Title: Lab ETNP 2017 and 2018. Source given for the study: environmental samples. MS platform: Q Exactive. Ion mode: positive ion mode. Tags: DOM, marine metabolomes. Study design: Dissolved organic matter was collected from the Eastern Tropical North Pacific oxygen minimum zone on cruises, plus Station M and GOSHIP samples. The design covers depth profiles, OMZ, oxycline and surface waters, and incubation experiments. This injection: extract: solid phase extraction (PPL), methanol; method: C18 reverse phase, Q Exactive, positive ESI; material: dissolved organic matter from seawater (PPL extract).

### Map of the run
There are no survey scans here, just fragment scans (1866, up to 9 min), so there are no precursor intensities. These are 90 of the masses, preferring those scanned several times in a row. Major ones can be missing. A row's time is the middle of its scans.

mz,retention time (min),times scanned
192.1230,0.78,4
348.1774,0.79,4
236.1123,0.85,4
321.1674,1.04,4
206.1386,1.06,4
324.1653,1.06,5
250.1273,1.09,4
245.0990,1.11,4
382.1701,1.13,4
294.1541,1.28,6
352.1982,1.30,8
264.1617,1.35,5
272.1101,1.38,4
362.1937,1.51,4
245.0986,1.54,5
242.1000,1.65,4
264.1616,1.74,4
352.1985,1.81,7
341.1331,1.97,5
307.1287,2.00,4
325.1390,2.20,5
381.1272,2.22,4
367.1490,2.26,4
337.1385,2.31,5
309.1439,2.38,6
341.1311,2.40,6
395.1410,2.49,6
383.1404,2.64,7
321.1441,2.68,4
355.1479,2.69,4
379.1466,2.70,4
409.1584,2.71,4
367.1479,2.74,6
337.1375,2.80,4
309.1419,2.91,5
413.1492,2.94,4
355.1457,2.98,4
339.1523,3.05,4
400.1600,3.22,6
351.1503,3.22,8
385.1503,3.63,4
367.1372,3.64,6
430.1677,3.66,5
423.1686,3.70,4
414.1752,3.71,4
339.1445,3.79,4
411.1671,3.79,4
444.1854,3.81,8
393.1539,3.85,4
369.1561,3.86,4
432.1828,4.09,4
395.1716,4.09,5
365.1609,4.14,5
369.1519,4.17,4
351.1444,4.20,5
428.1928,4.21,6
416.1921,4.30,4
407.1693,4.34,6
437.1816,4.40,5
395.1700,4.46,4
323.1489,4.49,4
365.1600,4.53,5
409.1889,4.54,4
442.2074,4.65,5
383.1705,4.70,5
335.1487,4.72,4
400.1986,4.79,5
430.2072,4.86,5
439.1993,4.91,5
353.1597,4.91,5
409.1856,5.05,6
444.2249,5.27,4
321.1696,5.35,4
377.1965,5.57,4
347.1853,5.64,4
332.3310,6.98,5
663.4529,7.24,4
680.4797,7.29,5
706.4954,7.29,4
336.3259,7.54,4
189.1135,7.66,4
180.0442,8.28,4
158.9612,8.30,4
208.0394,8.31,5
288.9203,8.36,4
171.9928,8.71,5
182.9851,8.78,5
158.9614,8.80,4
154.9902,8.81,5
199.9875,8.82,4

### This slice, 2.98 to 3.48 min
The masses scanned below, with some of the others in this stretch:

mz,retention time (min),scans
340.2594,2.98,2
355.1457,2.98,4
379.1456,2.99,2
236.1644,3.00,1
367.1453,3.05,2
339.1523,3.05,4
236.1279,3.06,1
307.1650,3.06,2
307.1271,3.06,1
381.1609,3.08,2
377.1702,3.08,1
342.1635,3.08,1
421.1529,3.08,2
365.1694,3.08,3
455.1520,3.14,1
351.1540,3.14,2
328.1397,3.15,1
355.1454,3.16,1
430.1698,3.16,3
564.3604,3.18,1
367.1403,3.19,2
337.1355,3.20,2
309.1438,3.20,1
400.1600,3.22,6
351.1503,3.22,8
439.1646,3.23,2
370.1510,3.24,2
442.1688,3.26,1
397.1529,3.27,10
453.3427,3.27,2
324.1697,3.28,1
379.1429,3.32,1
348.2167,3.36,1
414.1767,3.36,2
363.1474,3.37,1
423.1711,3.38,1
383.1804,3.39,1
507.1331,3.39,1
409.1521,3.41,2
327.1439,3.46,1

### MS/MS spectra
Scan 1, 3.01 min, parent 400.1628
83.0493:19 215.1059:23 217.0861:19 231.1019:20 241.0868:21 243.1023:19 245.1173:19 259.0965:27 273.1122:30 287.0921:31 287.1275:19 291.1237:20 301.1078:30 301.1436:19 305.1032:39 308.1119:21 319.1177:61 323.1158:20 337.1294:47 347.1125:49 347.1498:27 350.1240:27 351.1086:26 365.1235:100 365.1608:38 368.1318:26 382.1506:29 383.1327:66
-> The ion is C18H26NO9+.
Fragment ions:
  383.1327 = C18H23O9+ (loss of NH3)
  382.1506 = C18H24NO8+ (loss of H2O)
  365.1235 = C18H21O8+ (loss of H2O + NH3)
  351.1086 = C17H19O8+
  350.1240 = C17H20NO7+
  347.1125 = C18H19O7+ (loss of 2 H2O + NH3)
  337.1294 = C17H21O7+ (loss of CH5NO2)
  319.1177 = C17H19O6+
  308.1119 = C15H18NO6+ (loss of C3H8O3)
  305.1032 = C16H17O6+
  301.1078 = C17H17O5+
  291.1237 = C16H19O5+
  287.1275 = C17H19O4+
  287.0921 = C16H15O5+
  273.1122 = C16H17O4+
  259.0965 = C15H15O4+
  245.1173 = C15H17O3+
  243.1023 = C15H15O3+
  241.0868 = C15H13O3+
  231.1019 = C14H15O3+
  217.0861 = C13H13O3+
  215.1059 = C14H15O2+
  83.0493 = C5H7O+

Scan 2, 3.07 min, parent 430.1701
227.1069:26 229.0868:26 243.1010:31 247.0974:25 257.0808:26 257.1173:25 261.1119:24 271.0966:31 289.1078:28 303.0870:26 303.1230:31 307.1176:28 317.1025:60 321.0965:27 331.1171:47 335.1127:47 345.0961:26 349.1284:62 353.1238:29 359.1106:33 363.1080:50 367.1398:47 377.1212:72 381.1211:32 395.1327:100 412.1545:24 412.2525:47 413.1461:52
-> Likely formula C19H24O10 ([M+NH4]+, ion C19H28NO10+).
Fragment ions:
  413.1461 = C19H25O10+ (loss of NH3)
  395.1327 = C19H23O9+ (loss of H2O + NH3)
  377.1212 = C19H21O8+ (loss of 2 H2O + NH3)
  367.1398 = C18H23O8+ (loss of CH5NO2)
  363.1080 = C18H19O8+
  353.1238 = C17H21O8+ (loss of C2H7NO2)
  349.1284 = C18H21O7+
  345.0961 = C18H17O7+
  335.1127 = C17H19O7+
  331.1171 = C18H19O6+
  321.0965 = C16H17O7+
  317.1025 = C17H17O6+
  307.1176 = C16H19O6+
  303.1230 = C17H19O5+
  303.0870 = C16H15O6+
  289.1078 = C16H17O5+
  271.0966 = C16H15O4+
  261.1119 = C15H17O4+
  257.1173 = C16H17O3+
  247.0974 = C14H15O4+
  229.0868 = C14H13O3+
  227.1069 = C15H15O2+

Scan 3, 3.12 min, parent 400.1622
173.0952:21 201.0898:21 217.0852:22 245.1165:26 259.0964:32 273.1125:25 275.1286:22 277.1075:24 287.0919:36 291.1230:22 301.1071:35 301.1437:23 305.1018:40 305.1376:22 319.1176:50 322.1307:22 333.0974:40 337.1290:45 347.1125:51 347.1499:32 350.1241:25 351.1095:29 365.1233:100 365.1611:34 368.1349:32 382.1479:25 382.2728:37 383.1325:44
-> The ion is C18H26NO9+.
Fragment ions:
  383.1325 = C18H23O9+ (loss of NH3)
  382.1479 = C18H24NO8+ (loss of H2O)
  368.1349 = C17H22NO8+ (loss of CH4O)
  365.1233 = C18H21O8+ (loss of H2O + NH3)
  350.1241 = C17H20NO7+
  347.1125 = C18H19O7+ (loss of 2 H2O + NH3)
  337.1290 = C17H21O7+ (loss of CH5NO2)
  333.0974 = C17H17O7+
  319.1176 = C17H19O6+
  305.1376 = C17H21O5+ (loss of CH5NO4)
  305.1018 = C16H17O6+
  301.1071 = C17H17O5+
  291.1230 = C16H19O5+
  287.0919 = C16H15O5+
  277.1075 = C15H17O5+
  275.1286 = C16H19O4+
  273.1125 = C16H17O4+
  259.0964 = C15H15O4+
  245.1165 = C15H17O3+
  217.0852 = C13H13O3+
  173.0952 = C12H13O+

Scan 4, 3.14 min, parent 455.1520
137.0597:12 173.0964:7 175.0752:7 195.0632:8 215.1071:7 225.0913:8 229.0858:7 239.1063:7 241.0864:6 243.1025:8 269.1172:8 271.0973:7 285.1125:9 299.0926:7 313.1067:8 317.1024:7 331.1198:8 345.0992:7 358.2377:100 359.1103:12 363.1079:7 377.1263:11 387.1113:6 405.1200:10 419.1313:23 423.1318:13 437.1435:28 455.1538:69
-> Losses from the precursor: 2 H2O to 419.1313. Formula: undetermined. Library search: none.

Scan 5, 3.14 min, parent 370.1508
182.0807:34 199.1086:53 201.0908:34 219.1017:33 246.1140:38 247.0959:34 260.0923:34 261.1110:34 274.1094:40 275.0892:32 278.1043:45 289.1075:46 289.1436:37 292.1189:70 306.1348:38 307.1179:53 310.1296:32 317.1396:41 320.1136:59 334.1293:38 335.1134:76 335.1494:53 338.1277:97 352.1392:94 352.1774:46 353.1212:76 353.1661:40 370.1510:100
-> Best ion formula, uncertain: C17H24NO8+.
Fragment ions:
  370.1510 = C17H24NO8+ precursor
  352.1392 = C17H22NO7+ (loss of H2O)
  335.1134 = C17H19O7+ (loss of H2O + NH3)
  334.1293 = C17H20NO6+ (loss of 2 H2O)
  320.1136 = C16H18NO6+
  310.1296 = C15H20NO6+ (loss of C2H4O2)
  307.1179 = C16H19O6+ (loss of CH5NO2)
  306.1348 = C16H20NO5+ (loss of CH2O2 + H2O)
  292.1189 = C15H18NO5+ (loss of C2H6O3)
  289.1075 = C16H17O5+
  261.1110 = C15H17O4+
  260.0923 = C14H14NO4+
  247.0959 = C14H15O4+
  219.1017 = C13H15O3+
  201.0908 = C13H13O2+
  182.0807 = C9H12NO3+

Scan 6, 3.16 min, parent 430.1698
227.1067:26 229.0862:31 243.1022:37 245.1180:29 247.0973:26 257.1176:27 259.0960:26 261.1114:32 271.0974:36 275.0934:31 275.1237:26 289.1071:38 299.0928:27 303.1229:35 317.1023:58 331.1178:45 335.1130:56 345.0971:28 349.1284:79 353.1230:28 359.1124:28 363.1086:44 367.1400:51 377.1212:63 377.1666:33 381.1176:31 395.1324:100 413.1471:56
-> The ion is C19H28NO10+.
Fragment ions:
  395.1324 = C19H23O9+ (loss of H2O + NH3)
  381.1176 = C18H21O9+
  377.1666 = C16H27NO9+•
  367.1400 = C18H23O8+ (loss of CH5NO2)
  363.1086 = C18H19O8+
  359.1124 = C19H19O7+
  353.1230 = C17H21O8+ (loss of C2H7NO2)
  349.1284 = C18H21O7+
  345.0971 = C18H17O7+
  335.1130 = C17H19O7+
  331.1178 = C18H19O6+
  317.1023 = C17H17O6+
  303.1229 = C17H19O5+
  299.0928 = C17H15O5+
  289.1071 = C16H17O5+
  271.0974 = C16H15O4+
  261.1114 = C15H17O4+
  257.1176 = C16H17O3+
  247.0973 = C14H15O4+
  245.1180 = C15H17O3+
  229.0862 = C14H13O3+
  227.1067 = C15H15O2+

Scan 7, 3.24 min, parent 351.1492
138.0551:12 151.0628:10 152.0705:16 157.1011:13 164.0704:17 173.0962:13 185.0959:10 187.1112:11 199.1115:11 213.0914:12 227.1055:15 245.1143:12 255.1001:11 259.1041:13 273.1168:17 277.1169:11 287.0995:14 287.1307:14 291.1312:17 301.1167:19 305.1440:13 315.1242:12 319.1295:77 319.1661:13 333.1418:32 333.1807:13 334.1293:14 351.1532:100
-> Likely calcium adduct ion: CaC14H31O5S+.

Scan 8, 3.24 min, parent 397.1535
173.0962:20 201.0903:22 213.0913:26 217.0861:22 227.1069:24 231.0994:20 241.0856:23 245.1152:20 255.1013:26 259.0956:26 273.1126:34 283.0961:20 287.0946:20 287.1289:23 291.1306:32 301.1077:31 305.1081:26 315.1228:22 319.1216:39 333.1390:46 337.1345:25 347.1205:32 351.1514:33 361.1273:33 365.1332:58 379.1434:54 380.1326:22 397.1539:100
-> Likely calcium adduct ion: CaC18H30N2O3Cl+.

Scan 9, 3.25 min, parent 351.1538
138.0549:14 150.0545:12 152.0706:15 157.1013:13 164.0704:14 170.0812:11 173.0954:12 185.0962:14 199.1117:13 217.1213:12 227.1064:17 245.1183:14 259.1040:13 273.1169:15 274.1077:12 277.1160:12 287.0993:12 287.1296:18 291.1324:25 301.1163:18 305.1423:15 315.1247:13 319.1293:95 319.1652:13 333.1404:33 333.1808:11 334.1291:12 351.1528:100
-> Losses from the precursor: C2H4O2 to 291.1324. By mass alone: 170.0812 C8H12NO3+, 157.1013 C12H13+, 152.0706 C8H10NO2+. Formula: undetermined. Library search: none.

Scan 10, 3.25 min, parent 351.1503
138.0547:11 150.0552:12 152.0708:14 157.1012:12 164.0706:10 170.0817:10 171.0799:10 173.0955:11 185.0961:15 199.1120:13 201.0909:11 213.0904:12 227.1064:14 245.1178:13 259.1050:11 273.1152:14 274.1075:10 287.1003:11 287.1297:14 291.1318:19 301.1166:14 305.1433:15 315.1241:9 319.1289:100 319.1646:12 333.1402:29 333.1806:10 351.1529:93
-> Likely calcium adduct ion: CaC14H31O5S+.

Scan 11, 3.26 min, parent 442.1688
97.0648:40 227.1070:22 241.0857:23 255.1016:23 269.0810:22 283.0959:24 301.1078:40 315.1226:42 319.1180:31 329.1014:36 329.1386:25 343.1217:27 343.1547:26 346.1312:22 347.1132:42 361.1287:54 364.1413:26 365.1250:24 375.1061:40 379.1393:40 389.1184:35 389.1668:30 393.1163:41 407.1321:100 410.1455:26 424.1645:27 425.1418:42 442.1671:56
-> Losses from the precursor: NH3 to 425.1418, H2O + NH3 to 407.1321. By mass alone: 97.0648 C6H9O+. Formula: undetermined. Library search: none.

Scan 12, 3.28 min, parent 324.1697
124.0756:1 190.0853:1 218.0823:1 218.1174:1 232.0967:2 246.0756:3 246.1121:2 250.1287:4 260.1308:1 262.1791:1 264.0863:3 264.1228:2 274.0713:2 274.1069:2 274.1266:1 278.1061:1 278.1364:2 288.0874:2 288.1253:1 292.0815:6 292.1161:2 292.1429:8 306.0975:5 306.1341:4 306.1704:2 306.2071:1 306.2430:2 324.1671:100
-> Likely calcium adduct ion: CaC12H30NO6+.

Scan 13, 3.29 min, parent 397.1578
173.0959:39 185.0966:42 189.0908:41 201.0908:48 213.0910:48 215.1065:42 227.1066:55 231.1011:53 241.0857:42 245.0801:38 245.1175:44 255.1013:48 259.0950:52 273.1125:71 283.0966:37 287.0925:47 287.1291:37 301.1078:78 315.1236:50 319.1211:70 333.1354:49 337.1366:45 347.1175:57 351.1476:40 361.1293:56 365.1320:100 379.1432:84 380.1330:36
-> Likely calcium adduct ion: CaC18H30N2O3Cl+.

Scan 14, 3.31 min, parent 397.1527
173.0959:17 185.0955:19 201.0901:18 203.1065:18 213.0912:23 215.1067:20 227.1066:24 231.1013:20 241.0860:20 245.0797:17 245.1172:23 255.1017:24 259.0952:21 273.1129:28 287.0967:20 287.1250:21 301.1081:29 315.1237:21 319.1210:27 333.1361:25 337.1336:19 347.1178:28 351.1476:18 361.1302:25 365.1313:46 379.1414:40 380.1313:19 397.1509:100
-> Best ion formula, uncertain: C19H26ClN2O5+. Another ion of the same compound would help confirm this.
Fragment ions:
  397.1509 = C19H26ClN2O5+ precursor
  379.1414 = C19H24ClN2O4+ (loss of H2O)
  361.1302 = C19H22ClN2O3+ (loss of 2 H2O)
  351.1476 = C18H24ClN2O3+ (loss of CH2O2)
  333.1361 = C18H22ClN2O2+ (loss of CH2O2 + H2O)
  319.1210 = C17H20ClN2O2+ (loss of C2H6O3)
  315.1237 = C15H22ClNO4+•
  301.1081 = C14H20ClNO4+•
  273.1129 = C16H17O4+
  259.0952 = C15H15O4+
  255.1017 = C16H15O3+
  245.1172 = C15H17O3+
  245.0797 = C14H13O4+
  241.0860 = C12H16ClNO2+•
  231.1013 = C14H15O3+
  227.1066 = C15H15O2+
  215.1067 = C14H15O2+
  213.0912 = C14H13O2+
  203.1065 = C13H15O2+
  201.0901 = C13H13O2+
  185.0955 = C13H13O+
  173.0959 = C12H13O+

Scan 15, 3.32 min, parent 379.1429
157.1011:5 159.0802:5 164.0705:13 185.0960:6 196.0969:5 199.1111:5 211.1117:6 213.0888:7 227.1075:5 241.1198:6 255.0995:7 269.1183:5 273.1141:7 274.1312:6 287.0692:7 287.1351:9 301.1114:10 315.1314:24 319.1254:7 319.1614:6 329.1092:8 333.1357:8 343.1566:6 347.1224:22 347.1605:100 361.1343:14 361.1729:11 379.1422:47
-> Best ion formula, uncertain: C19H24ClN2O4+. A better scan would help confirm this.

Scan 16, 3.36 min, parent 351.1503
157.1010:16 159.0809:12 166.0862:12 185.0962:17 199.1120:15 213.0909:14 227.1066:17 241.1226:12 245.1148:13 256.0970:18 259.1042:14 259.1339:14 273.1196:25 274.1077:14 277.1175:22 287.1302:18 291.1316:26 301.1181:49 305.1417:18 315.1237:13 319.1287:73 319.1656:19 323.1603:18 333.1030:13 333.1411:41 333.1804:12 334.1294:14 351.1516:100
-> Likely calcium adduct ion: CaC14H31O5S+.

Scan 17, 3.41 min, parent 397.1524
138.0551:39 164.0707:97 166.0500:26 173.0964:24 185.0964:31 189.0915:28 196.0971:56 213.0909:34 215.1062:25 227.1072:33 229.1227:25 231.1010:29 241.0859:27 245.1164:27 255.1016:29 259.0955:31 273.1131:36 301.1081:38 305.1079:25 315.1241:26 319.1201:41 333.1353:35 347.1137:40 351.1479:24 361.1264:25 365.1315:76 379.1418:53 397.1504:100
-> Losses from the precursor: H2O to 379.1418, CH2O2 to 351.1479, CH2O2 + H2O to 333.1353. By mass alone: 138.0551 C7H8NO2+. Formula: undetermined. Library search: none.

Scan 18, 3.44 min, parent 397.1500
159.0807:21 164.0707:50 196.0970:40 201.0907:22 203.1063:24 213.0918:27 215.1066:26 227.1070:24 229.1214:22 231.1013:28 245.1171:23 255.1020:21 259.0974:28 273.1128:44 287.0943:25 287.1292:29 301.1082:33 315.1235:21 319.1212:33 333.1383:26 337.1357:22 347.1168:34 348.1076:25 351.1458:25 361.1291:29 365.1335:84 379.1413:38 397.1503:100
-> Likely formula C19H24O9 ([M+H]+, ion C19H25O9+). A better scan would help confirm this.
Fragment ions:
  397.1503 = C19H25O9+ precursor
  361.1291 = C19H21O7+ (loss of 2 H2O)
  315.1235 = C18H19O5+
  301.1082 = C17H17O5+
  287.1292 = C17H19O4+
  273.1128 = C16H17O4+
  259.0974 = C15H15O4+
  255.1020 = C16H15O3+
  245.1171 = C15H17O3+
  231.1013 = C14H15O3+
  229.1214 = C15H17O2+
  227.1070 = C15H15O2+
  215.1066 = C14H15O2+
  213.0918 = C14H13O2+
  203.1063 = C13H15O2+
  201.0907 = C13H13O2+
  159.0807 = C11H11O+

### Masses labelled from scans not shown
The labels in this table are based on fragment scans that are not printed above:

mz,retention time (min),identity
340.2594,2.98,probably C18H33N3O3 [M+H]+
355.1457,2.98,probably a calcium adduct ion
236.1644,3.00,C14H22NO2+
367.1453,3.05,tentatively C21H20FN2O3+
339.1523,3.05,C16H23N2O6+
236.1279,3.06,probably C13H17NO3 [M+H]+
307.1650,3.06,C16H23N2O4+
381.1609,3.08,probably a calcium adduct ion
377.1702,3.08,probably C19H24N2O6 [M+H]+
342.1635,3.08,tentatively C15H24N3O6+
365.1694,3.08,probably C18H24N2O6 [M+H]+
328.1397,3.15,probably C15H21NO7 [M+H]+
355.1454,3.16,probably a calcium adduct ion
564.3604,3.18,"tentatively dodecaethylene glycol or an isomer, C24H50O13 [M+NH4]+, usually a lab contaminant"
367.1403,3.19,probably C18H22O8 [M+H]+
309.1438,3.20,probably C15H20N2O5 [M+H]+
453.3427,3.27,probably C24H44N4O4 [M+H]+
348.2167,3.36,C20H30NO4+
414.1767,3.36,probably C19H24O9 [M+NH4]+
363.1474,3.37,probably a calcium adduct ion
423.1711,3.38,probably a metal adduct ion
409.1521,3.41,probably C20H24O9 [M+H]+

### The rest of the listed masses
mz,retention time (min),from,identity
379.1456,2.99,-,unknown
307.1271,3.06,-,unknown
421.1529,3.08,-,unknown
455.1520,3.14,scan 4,unknown
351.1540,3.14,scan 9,unknown
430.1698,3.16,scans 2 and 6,probably C19H24O10 [M+NH4]+
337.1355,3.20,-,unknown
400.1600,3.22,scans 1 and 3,C18H26NO9+
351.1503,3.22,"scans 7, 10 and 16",probably a calcium adduct ion
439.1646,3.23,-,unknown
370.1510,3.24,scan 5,tentatively C17H24NO8+
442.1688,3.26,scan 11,unknown
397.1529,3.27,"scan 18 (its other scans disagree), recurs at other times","probably C19H24O9 [M+H]+ (perhaps background, or a peak's tail)"
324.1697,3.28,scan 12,probably a calcium adduct ion
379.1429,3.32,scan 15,tentatively C19H24ClN2O4+
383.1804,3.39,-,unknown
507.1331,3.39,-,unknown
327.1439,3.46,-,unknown